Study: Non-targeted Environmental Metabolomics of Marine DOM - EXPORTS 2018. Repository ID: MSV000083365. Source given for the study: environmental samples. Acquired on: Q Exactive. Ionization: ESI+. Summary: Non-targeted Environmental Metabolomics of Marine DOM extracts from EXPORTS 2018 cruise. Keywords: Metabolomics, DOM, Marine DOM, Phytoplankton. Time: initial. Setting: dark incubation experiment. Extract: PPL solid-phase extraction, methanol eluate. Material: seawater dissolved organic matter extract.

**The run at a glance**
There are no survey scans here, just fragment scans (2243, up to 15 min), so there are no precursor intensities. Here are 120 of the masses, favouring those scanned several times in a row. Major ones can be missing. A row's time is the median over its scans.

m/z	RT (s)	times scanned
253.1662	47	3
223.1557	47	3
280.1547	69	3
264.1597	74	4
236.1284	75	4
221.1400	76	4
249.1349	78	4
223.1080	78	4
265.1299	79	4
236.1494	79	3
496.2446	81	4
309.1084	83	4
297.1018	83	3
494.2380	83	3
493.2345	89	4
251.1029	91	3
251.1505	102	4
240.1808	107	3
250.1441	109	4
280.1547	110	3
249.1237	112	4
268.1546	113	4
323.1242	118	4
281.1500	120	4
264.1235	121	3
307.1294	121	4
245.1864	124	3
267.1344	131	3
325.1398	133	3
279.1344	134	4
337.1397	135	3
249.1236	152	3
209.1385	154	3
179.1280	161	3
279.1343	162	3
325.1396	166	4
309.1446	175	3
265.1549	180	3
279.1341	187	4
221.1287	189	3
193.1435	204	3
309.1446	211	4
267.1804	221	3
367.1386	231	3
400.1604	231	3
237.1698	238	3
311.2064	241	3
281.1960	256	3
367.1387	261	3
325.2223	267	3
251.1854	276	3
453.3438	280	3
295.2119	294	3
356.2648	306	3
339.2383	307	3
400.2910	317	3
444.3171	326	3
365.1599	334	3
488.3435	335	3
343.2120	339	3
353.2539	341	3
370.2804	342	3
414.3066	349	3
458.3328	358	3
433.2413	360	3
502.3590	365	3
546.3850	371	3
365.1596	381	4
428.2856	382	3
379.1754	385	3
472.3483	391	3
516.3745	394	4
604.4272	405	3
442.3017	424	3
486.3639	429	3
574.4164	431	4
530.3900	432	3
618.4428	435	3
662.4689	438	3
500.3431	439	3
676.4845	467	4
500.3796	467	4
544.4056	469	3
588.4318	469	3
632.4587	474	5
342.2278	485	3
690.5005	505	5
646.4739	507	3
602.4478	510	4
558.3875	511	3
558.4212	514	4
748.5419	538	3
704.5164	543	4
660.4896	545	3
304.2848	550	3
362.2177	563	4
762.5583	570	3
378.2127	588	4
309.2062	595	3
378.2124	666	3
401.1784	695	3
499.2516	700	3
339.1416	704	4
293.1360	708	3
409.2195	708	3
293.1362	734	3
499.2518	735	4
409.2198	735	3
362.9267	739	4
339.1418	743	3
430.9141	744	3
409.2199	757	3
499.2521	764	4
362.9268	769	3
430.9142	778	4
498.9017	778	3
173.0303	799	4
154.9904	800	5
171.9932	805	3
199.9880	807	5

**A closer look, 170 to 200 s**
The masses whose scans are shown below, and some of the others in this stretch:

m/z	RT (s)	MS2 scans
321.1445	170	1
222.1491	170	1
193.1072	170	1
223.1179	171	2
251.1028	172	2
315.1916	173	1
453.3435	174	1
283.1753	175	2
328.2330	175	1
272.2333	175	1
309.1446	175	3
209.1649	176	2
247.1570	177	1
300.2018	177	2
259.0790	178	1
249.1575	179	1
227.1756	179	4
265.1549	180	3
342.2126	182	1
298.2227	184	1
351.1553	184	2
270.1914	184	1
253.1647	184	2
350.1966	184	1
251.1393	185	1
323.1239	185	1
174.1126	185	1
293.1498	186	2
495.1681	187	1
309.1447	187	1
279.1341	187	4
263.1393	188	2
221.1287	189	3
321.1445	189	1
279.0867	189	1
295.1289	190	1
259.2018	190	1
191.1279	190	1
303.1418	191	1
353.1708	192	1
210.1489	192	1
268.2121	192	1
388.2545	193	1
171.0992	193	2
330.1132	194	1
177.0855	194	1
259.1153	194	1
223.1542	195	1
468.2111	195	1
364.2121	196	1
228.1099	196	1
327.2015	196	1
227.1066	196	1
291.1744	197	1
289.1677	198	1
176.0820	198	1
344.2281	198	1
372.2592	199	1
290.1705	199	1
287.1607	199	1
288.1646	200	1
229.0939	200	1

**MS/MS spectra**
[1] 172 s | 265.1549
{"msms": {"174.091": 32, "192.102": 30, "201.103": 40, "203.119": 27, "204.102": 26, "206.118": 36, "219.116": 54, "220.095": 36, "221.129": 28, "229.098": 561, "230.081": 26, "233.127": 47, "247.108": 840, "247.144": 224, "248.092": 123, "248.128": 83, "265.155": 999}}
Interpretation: Composition C14H21N2O3+; not identified further. This scan alone may not settle the call.

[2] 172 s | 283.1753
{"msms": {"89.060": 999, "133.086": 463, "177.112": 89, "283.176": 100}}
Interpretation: Hexaethylene glycol, C12H26O7, [M+H]+, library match (level 2). SMILES OCCOCCOCCOCCOCCOCCO. (Organic oxygen compounds > Organooxygen compounds).
Peak formulas, by exact mass: m/z 89.060 C4H9O2+ (piece *CCOCCO) | m/z 133.086 C6H13O3+ (piece *CCOCCOCCO) | m/z 177.112 C8H17O4+ (piece *CCOCCOCCOCCO) | m/z 283.176 precursor

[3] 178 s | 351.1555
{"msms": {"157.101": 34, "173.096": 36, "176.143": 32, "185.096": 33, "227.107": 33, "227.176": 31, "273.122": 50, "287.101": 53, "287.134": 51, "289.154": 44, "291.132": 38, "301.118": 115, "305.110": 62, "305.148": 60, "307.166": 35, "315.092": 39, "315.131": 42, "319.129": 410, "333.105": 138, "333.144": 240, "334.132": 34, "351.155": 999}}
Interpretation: Best ion formula, uncertain: C17H23N2O6+. Confidence 0.85.
Peak formulas, by exact mass: m/z 157.101 C12H13+ | m/z 173.096 C12H13O+ | m/z 176.143 C12H18N+ | m/z 185.096 C13H13O+ | m/z 227.107 C15H15O2+ | m/z 273.122 C12H19NO6+• | m/z 301.118 C16H17N2O4+ | m/z 307.166 C16H23N2O4+ (loss of CO2) | m/z 319.129 C16H19N2O5+ (loss of CH4O) | m/z 333.144 C17H21N2O5+ (loss of H2O) | m/z 351.155 precursor

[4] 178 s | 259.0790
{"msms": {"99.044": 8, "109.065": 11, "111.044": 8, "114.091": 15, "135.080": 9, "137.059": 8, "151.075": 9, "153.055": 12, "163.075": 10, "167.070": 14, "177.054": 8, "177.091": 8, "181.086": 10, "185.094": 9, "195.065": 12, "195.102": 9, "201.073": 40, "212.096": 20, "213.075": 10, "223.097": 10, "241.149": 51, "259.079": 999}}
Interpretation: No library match. No formula scored well. By mass alone: 135.080 C9H11O+, 109.065 C7H9O+, 99.044 C5H7O2+.

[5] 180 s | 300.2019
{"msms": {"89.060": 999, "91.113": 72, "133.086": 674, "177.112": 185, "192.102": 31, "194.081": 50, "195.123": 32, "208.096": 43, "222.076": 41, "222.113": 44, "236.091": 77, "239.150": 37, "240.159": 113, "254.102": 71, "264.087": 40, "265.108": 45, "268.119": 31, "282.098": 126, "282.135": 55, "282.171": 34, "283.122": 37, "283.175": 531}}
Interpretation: Comes out with scan 2, and together they fit one molecule, C12H26O7, as [M+H]+ there and [M+NH4]+ here. So this ion is probably C12H30NO7+.
Peak formulas, by exact mass: m/z 89.060 C4H9O2+ | m/z 133.086 C6H13O3+ | m/z 283.175 C12H27O7+ (loss of NH3)

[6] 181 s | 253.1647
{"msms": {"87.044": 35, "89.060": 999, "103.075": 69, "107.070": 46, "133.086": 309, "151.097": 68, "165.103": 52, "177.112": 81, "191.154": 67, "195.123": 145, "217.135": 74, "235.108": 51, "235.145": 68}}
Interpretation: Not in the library, but it fragments like Tetraethyleneglycol monobutyl ether (CCCCOCCOCCOCCOCCO) offset by +1.9793 = +O -CH2. Formula C11H24O6, [M+H]+. Treat the relationship as a lead only.
Peak formulas, by exact mass: m/z 87.044 C4H7O2+ | m/z 89.060 C4H9O2+ | m/z 103.075 C5H11O2+ | m/z 107.070 C4H11O3+ | m/z 133.086 C6H13O3+ | m/z 151.097 C6H15O4+ | m/z 177.112 C8H17O4+ (loss of C3H8O2) | m/z 195.123 C8H19O5+ (loss of C3H6O)

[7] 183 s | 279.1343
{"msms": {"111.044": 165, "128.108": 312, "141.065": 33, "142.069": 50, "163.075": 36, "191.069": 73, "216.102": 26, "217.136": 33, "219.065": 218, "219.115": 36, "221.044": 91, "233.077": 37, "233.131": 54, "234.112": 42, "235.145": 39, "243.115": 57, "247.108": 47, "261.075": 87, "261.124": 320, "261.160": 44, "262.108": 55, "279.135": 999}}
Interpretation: Best ion formula, uncertain: C14H19N2O4+. Confidence 0.88.
Peak formulas, by exact mass: m/z 111.044 C6H7O2+ | m/z 128.108 C7H14NO+ | m/z 141.065 C6H9N2O2+ | m/z 163.075 C10H11O2+ | m/z 191.069 C11H11O3+ (loss of C3H8N2O) | m/z 216.102 C13H14NO2+ (loss of CH5NO2) | m/z 219.065 C12H11O4+ (loss of C2H8N2) | m/z 234.112 C13H16NO3+ (loss of CH3NO) | m/z 235.145 C13H19N2O2+ (loss of CO2) | m/z 247.108 C13H15N2O3+ (loss of CH4O) | m/z 261.124 C14H17N2O3+ (loss of H2O) | m/z 262.108 C14H16NO4+ (loss of NH3) | m/z 279.135 precursor

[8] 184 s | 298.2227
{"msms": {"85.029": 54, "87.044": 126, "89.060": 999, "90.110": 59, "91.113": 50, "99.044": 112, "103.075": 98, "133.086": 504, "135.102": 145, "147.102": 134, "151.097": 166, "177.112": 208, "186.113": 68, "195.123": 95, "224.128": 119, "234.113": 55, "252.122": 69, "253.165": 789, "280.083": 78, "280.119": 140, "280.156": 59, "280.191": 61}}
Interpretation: C13H32NO6+; most likely C13H28O6 as [M+NH4]+. No structure assigned. Confidence 0.91. Likely class: Organooxygen compounds.
Peak formulas, by exact mass: m/z 85.029 C4H5O2+ | m/z 87.044 C4H7O2+ | m/z 89.060 C4H9O2+ | m/z 99.044 C5H7O2+ | m/z 103.075 C5H11O2+ | m/z 133.086 C6H13O3+ | m/z 135.102 C6H15O3+ | m/z 147.102 C7H15O3+ | m/z 151.097 C6H15O4+ | m/z 195.123 C8H19O5+ | m/z 253.165 C11H25O6+ (loss of C2H7N)

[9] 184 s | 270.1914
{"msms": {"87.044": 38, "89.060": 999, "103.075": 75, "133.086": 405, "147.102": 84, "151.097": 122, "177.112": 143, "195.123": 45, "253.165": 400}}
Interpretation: Comes out with scan 6, and together they fit one molecule, C11H24O6, as [M+H]+ there and [M+NH4]+ here. So this ion is probably C11H28NO6+.
Candidates for C11H24O6 [M+NH4]+, with the chance of each: 10% CC(CO)OCCOCCOCCOCCO (in silico) | 10% CC(O)COCCOCCOCCOCCO | 7% 2,5,8,11,14-Pentaoxahexadecan-16-ol, COCCOCCOCCOCCOCCO | 73% none of these
Peak formulas, by exact mass: m/z 89.060 C4H9O2+ | m/z 103.075 C5H11O2+ | m/z 133.086 C6H13O3+ | m/z 147.102 C7H15O3+ | m/z 151.097 C6H15O4+ | m/z 177.112 C8H17O4+ | m/z 195.123 C8H19O5+ (loss of C3H9NO) | m/z 253.165 C11H25O6+ (loss of NH3)

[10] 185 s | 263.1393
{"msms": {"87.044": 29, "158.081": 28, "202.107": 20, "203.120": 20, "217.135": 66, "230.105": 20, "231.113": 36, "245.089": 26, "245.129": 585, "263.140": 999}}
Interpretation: Composition C14H19N2O3+; not identified further. Confidence 0.97.
Peak formulas, by exact mass: m/z 87.044 C4H7O2+ | m/z 158.081 C7H12NO3+ | m/z 231.113 C13H15N2O2+ (loss of CH4O) | m/z 245.129 C14H17N2O2+ (loss of H2O) | m/z 263.140 precursor

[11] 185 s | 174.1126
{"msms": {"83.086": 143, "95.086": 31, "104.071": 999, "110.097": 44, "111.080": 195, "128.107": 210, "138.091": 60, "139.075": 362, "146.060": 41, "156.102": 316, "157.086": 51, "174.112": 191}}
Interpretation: Composition C8H16NO3+; not identified further. Confidence 1.00.
Peak formulas, by exact mass: m/z 83.086 C6H11+ (loss of C2H5NO3) | m/z 104.071 C4H10NO2+ (loss of C4H6O) | m/z 110.097 C7H12N+ (loss of CH2O2 + H2O) | m/z 111.080 C7H11O+ (loss of CH5NO2) | m/z 128.107 C7H14NO+ (loss of CH2O2) | m/z 138.091 C8H12NO+ (loss of 2 H2O) | m/z 139.075 C8H11O2+ (loss of H2O + NH3) | m/z 156.102 C8H14NO2+ (loss of H2O) | m/z 157.086 C8H13O3+ (loss of NH3) | m/z 174.112 precursor

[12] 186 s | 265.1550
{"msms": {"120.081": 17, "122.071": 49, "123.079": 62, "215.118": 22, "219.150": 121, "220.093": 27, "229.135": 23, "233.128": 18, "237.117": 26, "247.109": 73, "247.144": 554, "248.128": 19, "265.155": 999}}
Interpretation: Composition C14H21N2O3+; not identified further. Confidence 1.00.
Peak formulas, by exact mass: m/z 219.150 C13H19N2O+ (loss of CH2O2) | m/z 229.135 C14H17N2O+ (loss of 2 H2O) | m/z 247.144 C14H19N2O2+ (loss of H2O) | m/z 265.155 precursor

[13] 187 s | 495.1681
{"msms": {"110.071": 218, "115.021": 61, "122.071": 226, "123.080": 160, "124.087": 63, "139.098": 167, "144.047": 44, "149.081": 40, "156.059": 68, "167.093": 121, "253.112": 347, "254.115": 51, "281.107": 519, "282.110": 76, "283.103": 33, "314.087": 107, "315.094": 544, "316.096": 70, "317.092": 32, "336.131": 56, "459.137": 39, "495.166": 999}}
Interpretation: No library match. No formula scored well. By mass alone: 167.093 C7H11N4O+, 149.081 C6H13O4+, 139.098 C6H11N4+, 124.087 C6H10N3+, 122.071 C6H8N3+, 110.071 C5H8N3+.

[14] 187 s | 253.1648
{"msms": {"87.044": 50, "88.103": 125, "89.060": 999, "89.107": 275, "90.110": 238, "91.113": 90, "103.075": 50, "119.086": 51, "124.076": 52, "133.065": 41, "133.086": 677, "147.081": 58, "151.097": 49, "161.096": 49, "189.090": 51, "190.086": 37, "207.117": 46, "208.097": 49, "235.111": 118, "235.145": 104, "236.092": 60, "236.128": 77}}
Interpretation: C11H25O6+; most likely C11H24O6 as [M+H]+. No structure assigned. Confidence 0.95. Likely class: Organooxygen compounds.
Peak formulas, by exact mass: m/z 87.044 C4H7O2+ | m/z 89.060 C4H9O2+ | m/z 103.075 C5H11O2+ | m/z 119.086 C9H11+ | m/z 133.065 C9H9O+ | m/z 133.086 C6H13O3+ | m/z 151.097 C6H15O4+

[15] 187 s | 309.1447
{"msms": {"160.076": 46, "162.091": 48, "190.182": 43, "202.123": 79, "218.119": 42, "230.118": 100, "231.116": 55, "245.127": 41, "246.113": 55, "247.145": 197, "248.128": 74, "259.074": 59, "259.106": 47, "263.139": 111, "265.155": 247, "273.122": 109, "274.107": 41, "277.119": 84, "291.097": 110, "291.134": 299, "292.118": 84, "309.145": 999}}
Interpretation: Composition C15H21N2O5+; not identified further. Confidence 1.00.
Peak formulas, by exact mass: m/z 160.076 C10H10NO+ | m/z 162.091 C10H12NO+ | m/z 202.123 C13H16NO+ | m/z 218.119 C13H16NO2+ (loss of C2H5NO3) | m/z 230.118 C14H16NO2+ (loss of CH5NO3) | m/z 246.113 C14H16NO3+ (loss of CH5NO2) | m/z 247.145 C14H19N2O2+ (loss of CH2O3) | m/z 248.128 C14H18NO3+ (loss of CH3NO2) | m/z 263.139 C14H19N2O3+ (loss of CH2O2) | m/z 265.155 C14H21N2O3+ (loss of CO2) | m/z 274.107 C15H16NO4+ (loss of H2O + NH3) | m/z 277.119 C14H17N2O4+ (loss of CH4O) | m/z 291.134 C15H19N2O4+ (loss of H2O) | m/z 292.118 C15H18NO5+ (loss of NH3) | m/z 309.145 precursor

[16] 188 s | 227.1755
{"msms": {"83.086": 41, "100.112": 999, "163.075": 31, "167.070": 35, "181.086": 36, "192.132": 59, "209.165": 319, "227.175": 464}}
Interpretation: Composition C12H23N2O2+; not identified further. Confidence 1.00.
Peak formulas, by exact mass: m/z 83.086 C6H11+ | m/z 100.112 C6H14N+ | m/z 209.165 C12H21N2O+ (loss of H2O) | m/z 227.175 precursor

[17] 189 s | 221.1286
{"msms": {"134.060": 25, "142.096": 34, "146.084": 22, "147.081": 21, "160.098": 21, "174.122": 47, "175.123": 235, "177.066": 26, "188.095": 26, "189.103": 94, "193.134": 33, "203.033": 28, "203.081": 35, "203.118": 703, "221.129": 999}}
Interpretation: C12H17N2O2+; most likely C12H16N2O2 as [M+H]+. No structure assigned. Confidence 0.73.
Peak formulas, by exact mass: m/z 175.123 C11H15N2+ (loss of CH2O2) | m/z 189.103 C11H13N2O+ (loss of CH4O) | m/z 193.134 C11H17N2O+ (loss of CO) | m/z 203.118 C12H15N2O+ (loss of H2O) | m/z 221.129 precursor

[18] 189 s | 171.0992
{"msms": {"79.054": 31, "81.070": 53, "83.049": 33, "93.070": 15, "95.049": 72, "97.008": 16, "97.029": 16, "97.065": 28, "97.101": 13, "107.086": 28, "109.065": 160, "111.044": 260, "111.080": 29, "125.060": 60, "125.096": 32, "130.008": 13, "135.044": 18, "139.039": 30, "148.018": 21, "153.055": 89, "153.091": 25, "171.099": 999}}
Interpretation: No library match. No formula scored well. By mass alone: 125.060 C7H9O2+, 111.044 C6H7O2+, 97.065 C6H9O+, 97.029 C5H5O2+, 95.049 C6H7O+.

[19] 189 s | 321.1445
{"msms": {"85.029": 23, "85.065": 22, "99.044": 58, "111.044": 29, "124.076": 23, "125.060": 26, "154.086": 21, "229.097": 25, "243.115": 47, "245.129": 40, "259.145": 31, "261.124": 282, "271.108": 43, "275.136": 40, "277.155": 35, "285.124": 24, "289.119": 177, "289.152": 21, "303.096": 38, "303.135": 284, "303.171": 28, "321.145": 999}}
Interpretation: Composition C16H21N2O5+; not identified further. Confidence 1.00.
Peak formulas, by exact mass: m/z 85.029 C4H5O2+ | m/z 85.065 C5H9O+ | m/z 99.044 C5H7O2+ | m/z 111.044 C6H7O2+ | m/z 124.076 C7H10NO+ | m/z 125.060 C7H9O2+ | m/z 154.086 C8H12NO2+ | m/z 229.097 C13H13N2O2+ (loss of C3H8O3) | m/z 245.129 C14H17N2O2+ (loss of C2H4O3) | m/z 259.145 C15H19N2O2+ (loss of CH2O3) | m/z 261.124 C14H17N2O3+ (loss of C2H4O2) | m/z 271.108 C15H15N2O3+ | m/z 277.155 C15H21N2O3+ (loss of CO2) | m/z 285.124 C16H17N2O3+ (loss of 2 H2O) | m/z 289.119 C15H17N2O4+ (loss of CH4O) | m/z 303.135 C16H19N2O4+ (loss of H2O) | m/z 321.145 precursor

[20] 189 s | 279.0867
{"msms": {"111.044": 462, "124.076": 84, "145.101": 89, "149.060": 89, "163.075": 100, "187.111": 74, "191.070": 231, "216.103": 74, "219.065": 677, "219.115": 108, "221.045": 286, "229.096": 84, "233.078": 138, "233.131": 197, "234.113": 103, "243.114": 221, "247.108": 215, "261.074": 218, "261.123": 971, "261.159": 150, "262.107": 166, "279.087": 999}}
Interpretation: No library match. No formula scored well. Precursor loses C2H4O2 to 219.065. By mass alone: 145.101 C11H13+, 124.076 C7H10NO+, 111.044 C6H7O2+.

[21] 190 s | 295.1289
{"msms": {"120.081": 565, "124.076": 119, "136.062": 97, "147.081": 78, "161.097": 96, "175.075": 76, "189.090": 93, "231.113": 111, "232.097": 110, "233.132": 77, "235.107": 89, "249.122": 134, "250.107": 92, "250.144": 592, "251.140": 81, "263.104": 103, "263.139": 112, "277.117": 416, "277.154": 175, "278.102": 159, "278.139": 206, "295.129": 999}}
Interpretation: Composition C14H19N2O5+; not identified further.

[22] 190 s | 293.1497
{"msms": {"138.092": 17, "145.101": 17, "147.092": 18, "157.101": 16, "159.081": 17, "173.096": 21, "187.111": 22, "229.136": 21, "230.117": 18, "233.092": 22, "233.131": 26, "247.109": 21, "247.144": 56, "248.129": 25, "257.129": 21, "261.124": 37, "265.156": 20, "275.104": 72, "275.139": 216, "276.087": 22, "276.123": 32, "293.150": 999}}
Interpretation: Composition C15H21N2O4+; not identified further. Confidence 1.00.
Peak formulas, by exact mass: m/z 138.092 C8H12NO+ | m/z 145.101 C11H13+ | m/z 147.092 C9H11N2+ | m/z 157.101 C12H13+ | m/z 159.081 C11H11O+ | m/z 173.096 C12H13O+ | m/z 230.117 C14H16NO2+ (loss of CH5NO2) | m/z 233.092 C12H13N2O3+ (loss of C3H8O) | m/z 247.109 C13H15N2O3+ (loss of C2H6O) | m/z 247.144 C14H19N2O2+ (loss of CH2O2) | m/z 248.129 C14H18NO3+ (loss of CH3NO) | m/z 257.129 C15H17N2O2+ (loss of 2 H2O) | m/z 261.124 C14H17N2O3+ (loss of CH4O) | m/z 265.156 C14H21N2O3+ (loss of CO) | m/z 275.139 C15H19N2O3+ (loss of H2O) | m/z 276.123 C15H18NO4+ (loss of NH3) | m/z 293.150 precursor

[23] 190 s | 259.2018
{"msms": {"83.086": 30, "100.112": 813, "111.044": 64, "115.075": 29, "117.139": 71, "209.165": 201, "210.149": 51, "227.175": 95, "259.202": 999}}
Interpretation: C13H27N2O3+; most likely C13H26N2O3 as [M+H]+. No structure assigned. Confidence 0.99. Likely class: Fatty Acyls.
Candidates for C13H26N2O3 [M+H]+, with the chance of each: 45% methyl 6-(6-aminohexylamino)-6-oxohexanoate, COC(=O)CCCCC(=O)NCCCCCCN | 18% 7-(6-aminohexylamino)-7-oxoheptanoic acid, NCCCCCCNC(=O)CCCCCC(=O)O | 37% none of these
Peak formulas, by exact mass: m/z 100.112 C6H14N+ | m/z 111.044 C6H7O2+ | m/z 117.139 C6H17N2+ | m/z 209.165 C12H21N2O+ | m/z 210.149 C12H20NO2+ | m/z 227.175 C12H23N2O2+ (loss of CH4O) | m/z 259.202 precursor

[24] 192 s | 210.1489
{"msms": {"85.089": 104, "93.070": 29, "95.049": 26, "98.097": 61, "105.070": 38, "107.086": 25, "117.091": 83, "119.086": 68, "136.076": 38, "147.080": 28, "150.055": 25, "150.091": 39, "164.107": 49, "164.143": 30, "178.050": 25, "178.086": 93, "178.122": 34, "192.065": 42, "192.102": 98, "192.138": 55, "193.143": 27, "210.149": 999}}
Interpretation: Composition C12H20NO2+; not identified further. Confidence 1.00.
Peak formulas, by exact mass: m/z 93.070 C7H9+ | m/z 95.049 C6H7O+ | m/z 98.097 C6H12N+ | m/z 105.070 C8H9+ | m/z 107.086 C8H11+ | m/z 117.091 C6H13O2+ (loss of C6H7N) | m/z 119.086 C9H11+ (loss of C3H9NO2) | m/z 136.076 C8H10NO+ (loss of C4H10O) | m/z 147.080 C10H11O+ | m/z 150.091 C9H12NO+ (loss of C3H8O) | m/z 164.107 C10H14NO+ (loss of C2H6O) | m/z 164.143 C11H18N+ (loss of CH2O2) | m/z 192.138 C12H18NO+ (loss of H2O) | m/z 210.149 precursor

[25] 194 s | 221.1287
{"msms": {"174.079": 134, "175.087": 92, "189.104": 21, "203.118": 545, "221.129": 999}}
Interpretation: C12H17N2O2+; most likely C12H16N2O2 as [M+H]+. No structure assigned. Confidence 0.93.
Peak formulas, by exact mass: m/z 174.079 C10H10N2O+• | m/z 175.087 C10H11N2O+ (loss of C2H6O) | m/z 203.118 C12H15N2O+ (loss of H2O) | m/z 221.129 precursor

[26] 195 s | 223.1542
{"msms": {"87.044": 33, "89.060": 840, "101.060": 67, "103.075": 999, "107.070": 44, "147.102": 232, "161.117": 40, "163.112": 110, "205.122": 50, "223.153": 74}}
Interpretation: Composition C10H23O5+; not identified further. Confidence 1.00. Likely class: Organooxygen compounds.
Peak formulas, by exact mass: m/z 89.060 C4H9O2+ | m/z 101.060 C5H9O2+ | m/z 103.075 C5H11O2+ | m/z 107.070 C4H11O3+ | m/z 147.102 C7H15O3+ (loss of C3H8O2) | m/z 223.153 precursor

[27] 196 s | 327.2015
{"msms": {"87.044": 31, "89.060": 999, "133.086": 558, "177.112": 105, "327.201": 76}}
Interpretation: Composition C14H31O8+; not identified further. Confidence 1.00. Likely class: Organooxygen compounds.
Peak formulas, by exact mass: m/z 89.060 C4H9O2+ | m/z 133.086 C6H13O3+ | m/z 177.112 C8H17O4+ | m/z 327.201 precursor

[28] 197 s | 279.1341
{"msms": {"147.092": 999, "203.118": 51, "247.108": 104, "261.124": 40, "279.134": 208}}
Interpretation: [M+H]+ of C14H18N2O4, probably alpha-ribazole, Cc1cc2ncn(C3OC(CO)C(O)C3O)c2cc1C. Confidence 0.81. Likely class: Nucleoside and nucleotide analogues.
Candidates for C14H18N2O4 [M+H]+, with the chance of each: 81% alpha-ribazole, Cc1cc2ncn(C3OC(CO)C(O)C3O)c2cc1C | 19% none of these
Peak formulas, by exact mass: m/z 147.092 C9H11N2+ (piece *n1cnc2cc(C)c(C)cc21) | m/z 203.118 C12H15N2O+ (loss of C2H4O3) | m/z 247.108 C13H15N2O3+ (loss of CH4O) | m/z 261.124 C14H17N2O3+ (loss of H2O) | m/z 279.134 precursor

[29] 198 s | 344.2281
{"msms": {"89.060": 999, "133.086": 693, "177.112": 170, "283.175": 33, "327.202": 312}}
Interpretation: Best structure, with high confidence: heptaethylene glycol, OCCOCCOCCOCCOCCOCCOCCO (C14H30O8, [M+NH4]+). Confidence 0.96.
Candidates for C14H30O8 [M+NH4]+, with the chance of each: 96% heptaethylene glycol, OCCOCCOCCOCCOCCOCCOCCO | 4% none of these
Peak formulas, by exact mass: m/z 89.060 C4H9O2+ (piece *CCOCCO) | m/z 133.086 C6H13O3+ (piece *CCOCCOCCO) | m/z 177.112 C8H17O4+ (piece *CCOCCOCCOCCO) | m/z 327.202 C14H31O8+ (loss of NH3)

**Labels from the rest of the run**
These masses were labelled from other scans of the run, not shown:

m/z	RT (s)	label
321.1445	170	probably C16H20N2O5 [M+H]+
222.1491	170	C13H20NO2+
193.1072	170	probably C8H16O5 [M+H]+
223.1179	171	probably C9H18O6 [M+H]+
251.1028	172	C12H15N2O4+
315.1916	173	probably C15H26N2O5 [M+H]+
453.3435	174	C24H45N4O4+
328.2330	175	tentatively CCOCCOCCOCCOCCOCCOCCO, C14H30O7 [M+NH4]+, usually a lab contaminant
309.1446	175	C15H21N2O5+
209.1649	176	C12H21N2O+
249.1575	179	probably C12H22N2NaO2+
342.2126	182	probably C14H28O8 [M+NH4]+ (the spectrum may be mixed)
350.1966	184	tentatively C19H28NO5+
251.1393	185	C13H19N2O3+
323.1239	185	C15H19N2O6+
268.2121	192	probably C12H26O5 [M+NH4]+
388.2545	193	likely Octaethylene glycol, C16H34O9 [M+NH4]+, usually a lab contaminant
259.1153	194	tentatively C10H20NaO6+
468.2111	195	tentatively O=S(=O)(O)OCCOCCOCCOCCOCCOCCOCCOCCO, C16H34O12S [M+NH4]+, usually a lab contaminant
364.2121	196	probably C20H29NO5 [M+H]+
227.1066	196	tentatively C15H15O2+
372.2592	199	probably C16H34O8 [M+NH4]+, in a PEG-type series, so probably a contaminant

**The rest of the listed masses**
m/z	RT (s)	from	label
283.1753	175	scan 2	putatively Hexaethylene glycol, C12H26O7 [M+H]+, usually a lab contaminant
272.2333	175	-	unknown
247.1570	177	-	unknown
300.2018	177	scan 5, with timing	probably [M+NH4]+ of the molecule that gives 283.1753 (putatively Hexaethylene glycol), usually a lab contaminant
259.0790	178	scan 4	unknown
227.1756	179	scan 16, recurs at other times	C12H23N2O2+ (perhaps background, or a peak's tail)
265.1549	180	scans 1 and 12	probably C14H21N2O3+
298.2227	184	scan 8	probably C13H28O6 [M+NH4]+
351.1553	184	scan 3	tentatively C17H23N2O6+
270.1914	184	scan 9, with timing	probably [M+NH4]+ of the molecule that gives 253.1647 (C11H24O6)
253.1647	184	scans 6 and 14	probably C11H24O6 [M+H]+
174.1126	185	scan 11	C8H16NO3+
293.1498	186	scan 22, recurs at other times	C15H21N2O4+ (perhaps background, or a peak's tail)
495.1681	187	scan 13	unknown
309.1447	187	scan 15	C15H21N2O5+
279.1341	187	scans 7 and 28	likely alpha-ribazole, C14H18N2O4 [M+H]+
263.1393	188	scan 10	C14H19N2O3+
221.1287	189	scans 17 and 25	probably C12H16N2O2 [M+H]+
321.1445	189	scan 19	C16H21N2O5+
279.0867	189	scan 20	unknown
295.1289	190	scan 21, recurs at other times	probably C14H19N2O5+ (perhaps background, or a peak's tail)
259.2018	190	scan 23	probably C13H26N2O3 [M+H]+
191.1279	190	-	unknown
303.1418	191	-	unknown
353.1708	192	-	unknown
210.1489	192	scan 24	C12H20NO2+
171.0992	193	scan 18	unknown
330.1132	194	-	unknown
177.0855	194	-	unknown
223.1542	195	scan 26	C10H23O5+
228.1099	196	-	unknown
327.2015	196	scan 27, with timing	probably [M+H]+ of the molecule that gives 344.2281 (heptaethylene glycol), usually a lab contaminant
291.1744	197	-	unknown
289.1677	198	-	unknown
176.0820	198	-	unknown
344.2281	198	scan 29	heptaethylene glycol, C14H30O8 [M+NH4]+, usually a lab contaminant
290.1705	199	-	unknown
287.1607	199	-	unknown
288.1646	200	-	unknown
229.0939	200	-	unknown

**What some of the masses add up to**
- At 175 s, 2 masses probably come from one molecule, putatively Hexaethylene glycol (C12H26O7), usually a lab contaminant: 283.1753 [M+H]+ and 300.2018 [M+NH4]+.
- At 184 s, 2 masses probably come from one molecule, C11H24O6: 253.1647 [M+H]+ and 270.1914 [M+NH4]+.
- At 198 s, 2 masses probably come from one molecule, heptaethylene glycol (C14H30O8), usually a lab contaminant: 344.2281 [M+NH4]+ and 327.2015 [M+H]+.